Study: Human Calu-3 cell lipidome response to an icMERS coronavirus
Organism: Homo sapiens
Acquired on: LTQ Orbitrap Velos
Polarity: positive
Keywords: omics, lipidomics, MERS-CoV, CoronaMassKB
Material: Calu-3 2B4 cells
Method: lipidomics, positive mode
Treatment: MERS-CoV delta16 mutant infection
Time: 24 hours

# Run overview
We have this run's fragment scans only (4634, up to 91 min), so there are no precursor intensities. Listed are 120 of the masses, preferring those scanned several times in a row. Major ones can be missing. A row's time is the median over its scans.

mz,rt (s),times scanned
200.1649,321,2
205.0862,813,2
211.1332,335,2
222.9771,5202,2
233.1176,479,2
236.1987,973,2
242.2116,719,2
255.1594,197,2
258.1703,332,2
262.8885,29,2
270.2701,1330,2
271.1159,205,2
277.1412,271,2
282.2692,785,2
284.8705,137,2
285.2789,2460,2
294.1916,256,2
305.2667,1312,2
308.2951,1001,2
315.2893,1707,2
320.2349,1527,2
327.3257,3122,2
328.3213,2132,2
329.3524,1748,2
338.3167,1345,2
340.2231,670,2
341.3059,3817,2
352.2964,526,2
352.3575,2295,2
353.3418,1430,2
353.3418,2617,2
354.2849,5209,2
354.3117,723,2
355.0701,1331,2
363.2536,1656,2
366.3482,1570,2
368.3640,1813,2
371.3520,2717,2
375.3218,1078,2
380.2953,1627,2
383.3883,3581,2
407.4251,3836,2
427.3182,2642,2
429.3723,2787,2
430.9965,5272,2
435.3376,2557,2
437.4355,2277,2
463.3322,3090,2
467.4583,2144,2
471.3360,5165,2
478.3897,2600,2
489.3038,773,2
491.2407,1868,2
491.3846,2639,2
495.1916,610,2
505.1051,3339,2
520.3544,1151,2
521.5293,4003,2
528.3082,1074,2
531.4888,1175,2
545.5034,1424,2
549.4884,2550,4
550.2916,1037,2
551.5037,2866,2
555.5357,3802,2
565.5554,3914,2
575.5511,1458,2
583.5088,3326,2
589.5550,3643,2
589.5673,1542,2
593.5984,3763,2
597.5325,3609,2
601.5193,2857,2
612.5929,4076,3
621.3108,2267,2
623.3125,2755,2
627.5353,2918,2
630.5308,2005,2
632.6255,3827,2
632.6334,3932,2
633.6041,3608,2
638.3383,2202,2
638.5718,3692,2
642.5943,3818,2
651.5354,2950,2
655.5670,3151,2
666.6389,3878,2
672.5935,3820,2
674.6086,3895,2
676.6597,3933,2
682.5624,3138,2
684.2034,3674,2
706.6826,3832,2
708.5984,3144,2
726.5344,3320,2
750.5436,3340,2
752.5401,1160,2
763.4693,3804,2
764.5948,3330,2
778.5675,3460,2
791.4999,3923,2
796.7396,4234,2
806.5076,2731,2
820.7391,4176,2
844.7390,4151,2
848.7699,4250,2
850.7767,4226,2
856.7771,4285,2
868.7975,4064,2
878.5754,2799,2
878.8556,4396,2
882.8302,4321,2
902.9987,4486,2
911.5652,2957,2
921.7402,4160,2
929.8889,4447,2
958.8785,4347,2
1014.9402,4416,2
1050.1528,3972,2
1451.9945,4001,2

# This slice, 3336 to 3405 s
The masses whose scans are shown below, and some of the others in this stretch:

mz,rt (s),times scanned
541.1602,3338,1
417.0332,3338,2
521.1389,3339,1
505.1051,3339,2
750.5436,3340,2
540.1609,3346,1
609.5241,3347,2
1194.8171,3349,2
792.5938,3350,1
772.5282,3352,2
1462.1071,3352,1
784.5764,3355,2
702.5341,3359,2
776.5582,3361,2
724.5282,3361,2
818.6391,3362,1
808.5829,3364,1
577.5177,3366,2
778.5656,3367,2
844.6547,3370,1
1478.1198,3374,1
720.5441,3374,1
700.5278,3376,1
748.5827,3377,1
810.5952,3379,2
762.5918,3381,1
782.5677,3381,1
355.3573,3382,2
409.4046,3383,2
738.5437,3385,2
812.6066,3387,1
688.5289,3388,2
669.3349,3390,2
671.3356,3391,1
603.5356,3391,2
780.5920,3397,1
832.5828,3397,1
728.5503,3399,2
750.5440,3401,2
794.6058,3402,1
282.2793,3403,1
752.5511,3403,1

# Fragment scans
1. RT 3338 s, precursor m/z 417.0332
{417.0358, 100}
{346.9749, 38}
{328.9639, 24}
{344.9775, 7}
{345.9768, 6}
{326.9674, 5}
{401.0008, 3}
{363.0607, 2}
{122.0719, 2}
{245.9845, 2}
Reads as inorganic or metal-containing ion. (p = 0.80)

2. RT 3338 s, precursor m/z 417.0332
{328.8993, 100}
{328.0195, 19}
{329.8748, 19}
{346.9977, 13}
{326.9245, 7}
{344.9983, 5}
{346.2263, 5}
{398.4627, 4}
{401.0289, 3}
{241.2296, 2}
Reads as inorganic or metal-containing ion. This scan alone may not settle the call. (p = 0.78)

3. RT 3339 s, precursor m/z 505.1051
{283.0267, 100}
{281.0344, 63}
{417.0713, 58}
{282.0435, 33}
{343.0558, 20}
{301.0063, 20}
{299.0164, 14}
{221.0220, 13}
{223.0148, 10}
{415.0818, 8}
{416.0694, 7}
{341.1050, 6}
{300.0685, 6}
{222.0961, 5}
Reads as siloxane background ion. This scan alone may not settle the call. (p = 0.93)

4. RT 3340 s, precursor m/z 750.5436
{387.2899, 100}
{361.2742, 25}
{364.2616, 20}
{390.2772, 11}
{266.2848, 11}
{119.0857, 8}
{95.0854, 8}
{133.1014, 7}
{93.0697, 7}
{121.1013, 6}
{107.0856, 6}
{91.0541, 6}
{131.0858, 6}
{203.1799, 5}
Ion formula C43H77NO7P+; adduct and structure open. (p = 1.00). Likely class: Glycerophospholipids.
Peaks: 390.2772 = C20H41NO4P+ | 387.2899 = C25H39O3+ | 364.2616 = C18H39NO4P+ | 361.2742 = C23H37O3+ | 266.2848 = C18H36N+ | 203.1799 = C15H23+ | 133.1014 = C10H13+ | 131.0858 = C10H11+ | 121.1013 = C9H13+ | 119.0857 = C9H11+ | 107.0856 = C8H11+ | 95.0854 = C7H11+ | 93.0697 = C7H9+ | 91.0541 = C7H7+

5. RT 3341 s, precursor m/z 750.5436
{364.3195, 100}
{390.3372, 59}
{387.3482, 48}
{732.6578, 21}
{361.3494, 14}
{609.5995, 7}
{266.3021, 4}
Tentative composition C43H77NO7P+. This scan alone may not settle the call.

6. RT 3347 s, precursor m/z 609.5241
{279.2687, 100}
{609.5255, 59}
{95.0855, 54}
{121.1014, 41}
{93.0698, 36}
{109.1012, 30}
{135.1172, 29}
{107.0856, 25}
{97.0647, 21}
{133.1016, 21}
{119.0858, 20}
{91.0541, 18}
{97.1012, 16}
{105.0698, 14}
Candidate ion formulas, none certain: C41H69O3+, score 0.85. Top candidate: [M+H]+ of C41H68O3. If C41H69O3+: assigned product ions: 279.2687 C19H35O+, 135.1172 C10H15+, 133.1016 C10H13+, 121.1014 C9H13+, 119.0858 C9H11+, 109.1012 C8H13+, 107.0856 C8H11+, 105.0698 C8H9+, 97.1012 C7H13+, 97.0647 C6H9O+, 95.0855 C7H11+, 93.0698 C7H9+, 91.0541 C7H7+. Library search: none.

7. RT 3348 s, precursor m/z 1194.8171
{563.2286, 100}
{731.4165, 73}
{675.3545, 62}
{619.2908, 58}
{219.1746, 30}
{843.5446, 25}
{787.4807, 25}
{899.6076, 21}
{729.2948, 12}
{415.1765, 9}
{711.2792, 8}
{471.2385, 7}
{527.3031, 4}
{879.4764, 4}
Tentative composition C73H112NO12+. (p = 0.35).
Peaks: 787.4807 = C48H67O9+ | 731.4165 = C44H59O9+ | 729.2948 = C41H45O12+ | 675.3545 = C40H51O9+ | 471.2385 = C27H35O7+ | 415.1765 = C23H27O7+ | 219.1746 = C15H23O+

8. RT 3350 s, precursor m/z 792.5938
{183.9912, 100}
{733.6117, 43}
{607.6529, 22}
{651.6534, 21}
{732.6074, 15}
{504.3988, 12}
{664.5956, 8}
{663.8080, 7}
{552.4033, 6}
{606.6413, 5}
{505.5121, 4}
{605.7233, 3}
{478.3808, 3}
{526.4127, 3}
Tentative composition C46H83NO7P+. This scan alone may not settle the call.

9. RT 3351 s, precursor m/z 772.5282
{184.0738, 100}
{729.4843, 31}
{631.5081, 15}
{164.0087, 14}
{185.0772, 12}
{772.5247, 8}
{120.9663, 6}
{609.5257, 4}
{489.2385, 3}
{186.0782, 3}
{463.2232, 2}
Tentative composition C43H76NNaO7P+. (p = 0.76). Likely class: Glycerophospholipids.
Peaks: 772.5247 = C43H76NNaO7P+ precursor | 729.4843 = C41H71NaO7P+ loss of C2H5N | 164.0087 = C2H8NNaO4P+

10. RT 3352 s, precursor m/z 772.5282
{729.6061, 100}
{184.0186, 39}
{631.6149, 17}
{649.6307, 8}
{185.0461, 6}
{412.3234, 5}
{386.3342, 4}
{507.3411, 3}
Tentative composition C45H75NO7P+. Much of the strong signal is not assigned to this ion.

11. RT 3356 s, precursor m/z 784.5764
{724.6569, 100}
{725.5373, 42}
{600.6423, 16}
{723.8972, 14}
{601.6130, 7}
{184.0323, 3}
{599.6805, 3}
Tentative composition C42H82NNaO8P+. The selected precursor is its M+2 isotope peak.

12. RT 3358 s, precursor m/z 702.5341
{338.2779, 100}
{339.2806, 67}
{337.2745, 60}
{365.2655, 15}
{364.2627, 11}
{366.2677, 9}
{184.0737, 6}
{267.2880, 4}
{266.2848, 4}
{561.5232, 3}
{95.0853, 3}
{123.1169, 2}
Ion C38H71F3N5OS+; neutral C38H70F3N5OS, RDBE 5; structure open.
Peaks: 338.2779 = C17H35F3N3+ | 337.2745 = C19H39F2S+

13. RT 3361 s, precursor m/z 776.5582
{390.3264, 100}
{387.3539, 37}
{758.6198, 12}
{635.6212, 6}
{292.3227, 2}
Tentative composition C45H79NO7P+. This scan alone may not settle the call. (p = 0.70)

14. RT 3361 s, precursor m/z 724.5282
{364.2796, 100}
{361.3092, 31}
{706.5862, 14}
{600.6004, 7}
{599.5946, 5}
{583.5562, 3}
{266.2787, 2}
Ion formula C41H75NO7P+; adduct and structure open. This scan alone may not settle the call.

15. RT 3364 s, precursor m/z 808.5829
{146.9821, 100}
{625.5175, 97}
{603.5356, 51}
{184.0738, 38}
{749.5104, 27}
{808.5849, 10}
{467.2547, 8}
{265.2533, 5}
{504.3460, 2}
A weak lead: PC 36:2, C44H84NO8P, [M+Na]+. This scan alone may not settle the call. (p = 0.63).
Peaks: 808.5849 = C44H84NNaO8P+ precursor | 749.5104 = C41H75NaO8P+ loss of C3H9N | 467.2547 = C23H41NaO6P+ | 265.2533 = C18H33O+ | 146.9821 = C2H5NaO4P+

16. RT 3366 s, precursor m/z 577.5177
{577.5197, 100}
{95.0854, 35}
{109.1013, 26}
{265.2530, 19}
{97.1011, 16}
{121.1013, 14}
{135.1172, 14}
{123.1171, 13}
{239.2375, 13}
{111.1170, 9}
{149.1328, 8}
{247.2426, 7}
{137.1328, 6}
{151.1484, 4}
Ion formula C37H69O4+; adduct and structure open. (p = 1.00). Likely class: Glycerolipids.
Peaks: 577.5197 = C37H69O4+ precursor | 265.2530 = C18H33O+ | 247.2426 = C18H31+ | 239.2375 = C16H31O+ | 151.1484 = C11H19+ | 149.1328 = C11H17+ | 137.1328 = C10H17+ | 135.1172 = C10H15+ | 123.1171 = C9H15+ | 121.1013 = C9H13+ | 111.1170 = C8H15+ | 109.1013 = C8H13+ | 97.1011 = C7H13+ | 95.0854 = C7H11+

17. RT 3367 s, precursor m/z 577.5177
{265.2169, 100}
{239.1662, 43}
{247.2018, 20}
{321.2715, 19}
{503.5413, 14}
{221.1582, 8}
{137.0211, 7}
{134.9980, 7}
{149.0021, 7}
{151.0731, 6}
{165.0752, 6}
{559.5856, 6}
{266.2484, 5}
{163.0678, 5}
Tentative composition C37H69O4+. This scan alone may not settle the call. (p = 0.68).
Peaks: 265.2169 = C17H29O2+

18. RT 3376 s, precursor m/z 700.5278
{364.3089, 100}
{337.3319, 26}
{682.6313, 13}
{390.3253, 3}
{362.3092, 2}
Ion formula C39H75NO7P+; adduct and structure open. This scan alone may not settle the call.

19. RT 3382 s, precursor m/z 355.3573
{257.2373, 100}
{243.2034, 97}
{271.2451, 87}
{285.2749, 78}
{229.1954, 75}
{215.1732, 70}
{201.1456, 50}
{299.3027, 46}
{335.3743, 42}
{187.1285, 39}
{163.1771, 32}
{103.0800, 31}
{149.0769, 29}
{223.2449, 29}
Ion formula C23H47O2+; adduct and structure open. This scan alone may not settle the call. Much of the strong signal is not assigned to this ion.

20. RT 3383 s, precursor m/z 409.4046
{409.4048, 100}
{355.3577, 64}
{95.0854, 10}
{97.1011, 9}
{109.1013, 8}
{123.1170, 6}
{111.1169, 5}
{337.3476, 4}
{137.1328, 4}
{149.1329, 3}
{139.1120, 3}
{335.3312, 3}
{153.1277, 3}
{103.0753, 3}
Level 4: C27H52O2 | [M+H]+.
Peaks: 409.4048 = C27H53O2+ precursor | 355.3577 = C23H47O2+ loss of C4H6 | 337.3476 = C23H45O+ loss of C4H8O | 335.3312 = C23H43O+ loss of C4H10O | 149.1329 = C11H17+ | 139.1120 = C9H15O+ | 137.1328 = C10H17+ | 123.1170 = C9H15+ | 111.1169 = C8H15+ | 109.1013 = C8H13+ | 97.1011 = C7H13+ | 95.0854 = C7H11+

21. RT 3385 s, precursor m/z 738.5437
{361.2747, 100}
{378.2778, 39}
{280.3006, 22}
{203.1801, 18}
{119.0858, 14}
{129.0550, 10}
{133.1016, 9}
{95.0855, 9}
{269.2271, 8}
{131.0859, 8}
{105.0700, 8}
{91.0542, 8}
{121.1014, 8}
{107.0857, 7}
Ion formula C42H77NO7P+; adduct and structure open. (p = 1.00). Likely class: Glycerophospholipids.
Peaks: 378.2778 = C19H41NO4P+ | 361.2747 = C23H37O3+ | 280.3006 = C19H38N+ | 269.2271 = C20H29+ | 203.1801 = C15H23+ | 133.1016 = C10H13+ | 131.0859 = C10H11+ | 129.0550 = C6H9O3+ | 121.1014 = C9H13+ | 119.0858 = C9H11+ | 107.0857 = C8H11+ | 105.0700 = C8H9+ | 95.0855 = C7H11+ | 91.0542 = C7H7+

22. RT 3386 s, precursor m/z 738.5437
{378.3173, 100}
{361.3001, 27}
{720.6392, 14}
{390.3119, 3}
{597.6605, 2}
Ion formula C42H77NO7P+; adduct and structure open. (p = 0.98). Likely class: Glycerophospholipids. This scan alone may not settle the call.
Peaks: 378.3173 = C27H40N+

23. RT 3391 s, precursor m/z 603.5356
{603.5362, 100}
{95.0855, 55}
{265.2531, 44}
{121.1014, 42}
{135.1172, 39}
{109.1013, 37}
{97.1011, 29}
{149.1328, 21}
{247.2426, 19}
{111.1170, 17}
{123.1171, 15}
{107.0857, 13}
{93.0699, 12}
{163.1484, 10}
C39H71O4+; most likely C39H72O5 as [M+H-H2O]+. No structure assigned. (p = 0.96). Likely class: Glycerolipids.
Peaks: 603.5362 = C39H71O4+ precursor | 265.2531 = C18H33O+ | 247.2426 = C18H31+ | 163.1484 = C12H19+ | 149.1328 = C11H17+ | 135.1172 = C10H15+ | 123.1171 = C9H15+ | 121.1014 = C9H13+ | 111.1170 = C8H15+ | 109.1013 = C8H13+ | 107.0857 = C8H11+ | 97.1011 = C7H13+ | 95.0855 = C7H11+ | 93.0699 = C7H9+

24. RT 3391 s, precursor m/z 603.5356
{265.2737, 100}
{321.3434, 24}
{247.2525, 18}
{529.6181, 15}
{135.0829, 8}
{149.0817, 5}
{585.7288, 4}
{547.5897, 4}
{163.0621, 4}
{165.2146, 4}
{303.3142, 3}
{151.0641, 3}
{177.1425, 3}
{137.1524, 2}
Ion formula C39H71O4+; adduct and structure open. This scan alone may not settle the call. Much of the strong signal is not assigned to this ion.

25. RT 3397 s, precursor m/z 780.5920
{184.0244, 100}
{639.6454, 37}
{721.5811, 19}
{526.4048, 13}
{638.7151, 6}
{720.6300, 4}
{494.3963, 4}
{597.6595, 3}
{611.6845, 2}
Tentative composition C45H83NO7P+. This scan alone may not settle the call.

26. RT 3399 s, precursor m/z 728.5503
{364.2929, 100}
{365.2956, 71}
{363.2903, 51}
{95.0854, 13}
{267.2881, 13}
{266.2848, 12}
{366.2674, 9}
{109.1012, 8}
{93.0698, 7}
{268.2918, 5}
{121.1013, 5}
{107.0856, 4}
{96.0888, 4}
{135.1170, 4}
By mass alone: 121.1013 C9H13+, 109.1012 C8H13+, 95.0854 C7H11+, 93.0698 C7H9+. No formula scored well. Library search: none.

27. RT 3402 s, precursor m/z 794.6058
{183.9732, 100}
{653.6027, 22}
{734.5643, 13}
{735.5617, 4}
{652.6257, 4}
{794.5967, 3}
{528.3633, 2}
Tentative composition C46H85NO7P+. This scan alone may not settle the call. Much of the strong signal is not assigned to this ion.

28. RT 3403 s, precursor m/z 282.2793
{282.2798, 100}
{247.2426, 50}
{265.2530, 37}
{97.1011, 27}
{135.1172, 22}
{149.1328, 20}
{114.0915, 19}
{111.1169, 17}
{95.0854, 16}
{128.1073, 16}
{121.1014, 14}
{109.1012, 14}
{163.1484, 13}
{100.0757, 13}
FA 18:1 amide, C18H35NO, [M+H]+ (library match). (fatty acid amide).
Peaks: 282.2798 = C18H36NO+ precursor | 265.2530 = C18H33O+ loss of NH3 | 247.2426 = C18H31+ loss of H2O + NH3 | 149.1328 = C11H17+ | 135.1172 = C10H15+ | 128.1073 = C7H14NO+ loss of C11H22 | 121.1014 = C9H13+ | 114.0915 = C6H12NO+ loss of C12H24 | 111.1169 = C8H15+ loss of C10H21NO | 109.1012 = C8H13+ loss of C10H23NO | 100.0757 = C5H10NO+ loss of C13H26 | 97.1011 = C7H13+ loss of C11H23NO | 95.0854 = C7H11+ loss of C11H25NO

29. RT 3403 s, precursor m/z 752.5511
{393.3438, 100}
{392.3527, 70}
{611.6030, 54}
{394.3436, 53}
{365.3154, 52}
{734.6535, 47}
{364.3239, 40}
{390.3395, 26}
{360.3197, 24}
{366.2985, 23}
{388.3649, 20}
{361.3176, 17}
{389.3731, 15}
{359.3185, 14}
Tentative composition C43H77NO7P+. The selected precursor is its M+2 isotope peak.

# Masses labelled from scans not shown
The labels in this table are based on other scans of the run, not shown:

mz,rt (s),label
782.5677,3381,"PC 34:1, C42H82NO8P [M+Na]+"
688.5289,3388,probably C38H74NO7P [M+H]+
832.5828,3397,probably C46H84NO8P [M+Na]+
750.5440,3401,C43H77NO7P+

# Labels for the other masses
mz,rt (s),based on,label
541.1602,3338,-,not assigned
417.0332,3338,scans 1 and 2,probably an inorganic or metal-containing ion
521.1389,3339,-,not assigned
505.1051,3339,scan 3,probably a siloxane background ion
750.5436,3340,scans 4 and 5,C43H77NO7P+
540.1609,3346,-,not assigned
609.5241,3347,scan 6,not assigned
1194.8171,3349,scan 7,tentatively C73H112NO12+
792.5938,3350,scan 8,tentatively C46H83NO7P+
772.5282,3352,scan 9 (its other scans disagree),tentatively C43H76NNaO7P+
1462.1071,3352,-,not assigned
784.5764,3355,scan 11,perhaps an isotope peak of C42H82NNaO8P+
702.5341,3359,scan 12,C38H71F3N5OS+
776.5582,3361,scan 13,tentatively C45H79NO7P+
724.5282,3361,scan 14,probably C41H75NO7P+
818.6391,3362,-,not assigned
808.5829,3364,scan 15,"tentatively PC 36:2, C44H84NO8P [M+Na]+"
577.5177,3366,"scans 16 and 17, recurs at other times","C37H69O4+ (perhaps background, or a peak's tail)"
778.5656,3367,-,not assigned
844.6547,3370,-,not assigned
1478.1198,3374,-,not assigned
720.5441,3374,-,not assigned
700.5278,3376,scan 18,probably C39H75NO7P+
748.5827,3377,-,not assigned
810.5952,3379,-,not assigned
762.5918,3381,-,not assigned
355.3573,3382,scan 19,probably C23H47O2+ (the spectrum may be mixed)
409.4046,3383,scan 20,probably C27H52O2 [M+H]+
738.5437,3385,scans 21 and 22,C42H77NO7P+
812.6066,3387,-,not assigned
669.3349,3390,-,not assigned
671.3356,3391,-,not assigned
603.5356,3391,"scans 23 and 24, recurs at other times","probably C39H72O5 [M+H-H2O]+ (perhaps background, or a peak's tail)"
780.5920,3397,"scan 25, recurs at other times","tentatively C45H83NO7P+ (perhaps background, or a peak's tail)"
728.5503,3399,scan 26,not assigned
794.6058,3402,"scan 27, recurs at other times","tentatively C46H85NO7P+ (the spectrum may be mixed) (perhaps background, or a peak's tail)"
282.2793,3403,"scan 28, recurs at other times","putatively FA 18:1 amide, C18H35NO [M+H]+, usually a lab contaminant (perhaps background, or a peak's tail)"
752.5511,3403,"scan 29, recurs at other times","perhaps an isotope peak of C43H77NO7P+ (perhaps background, or a peak's tail)"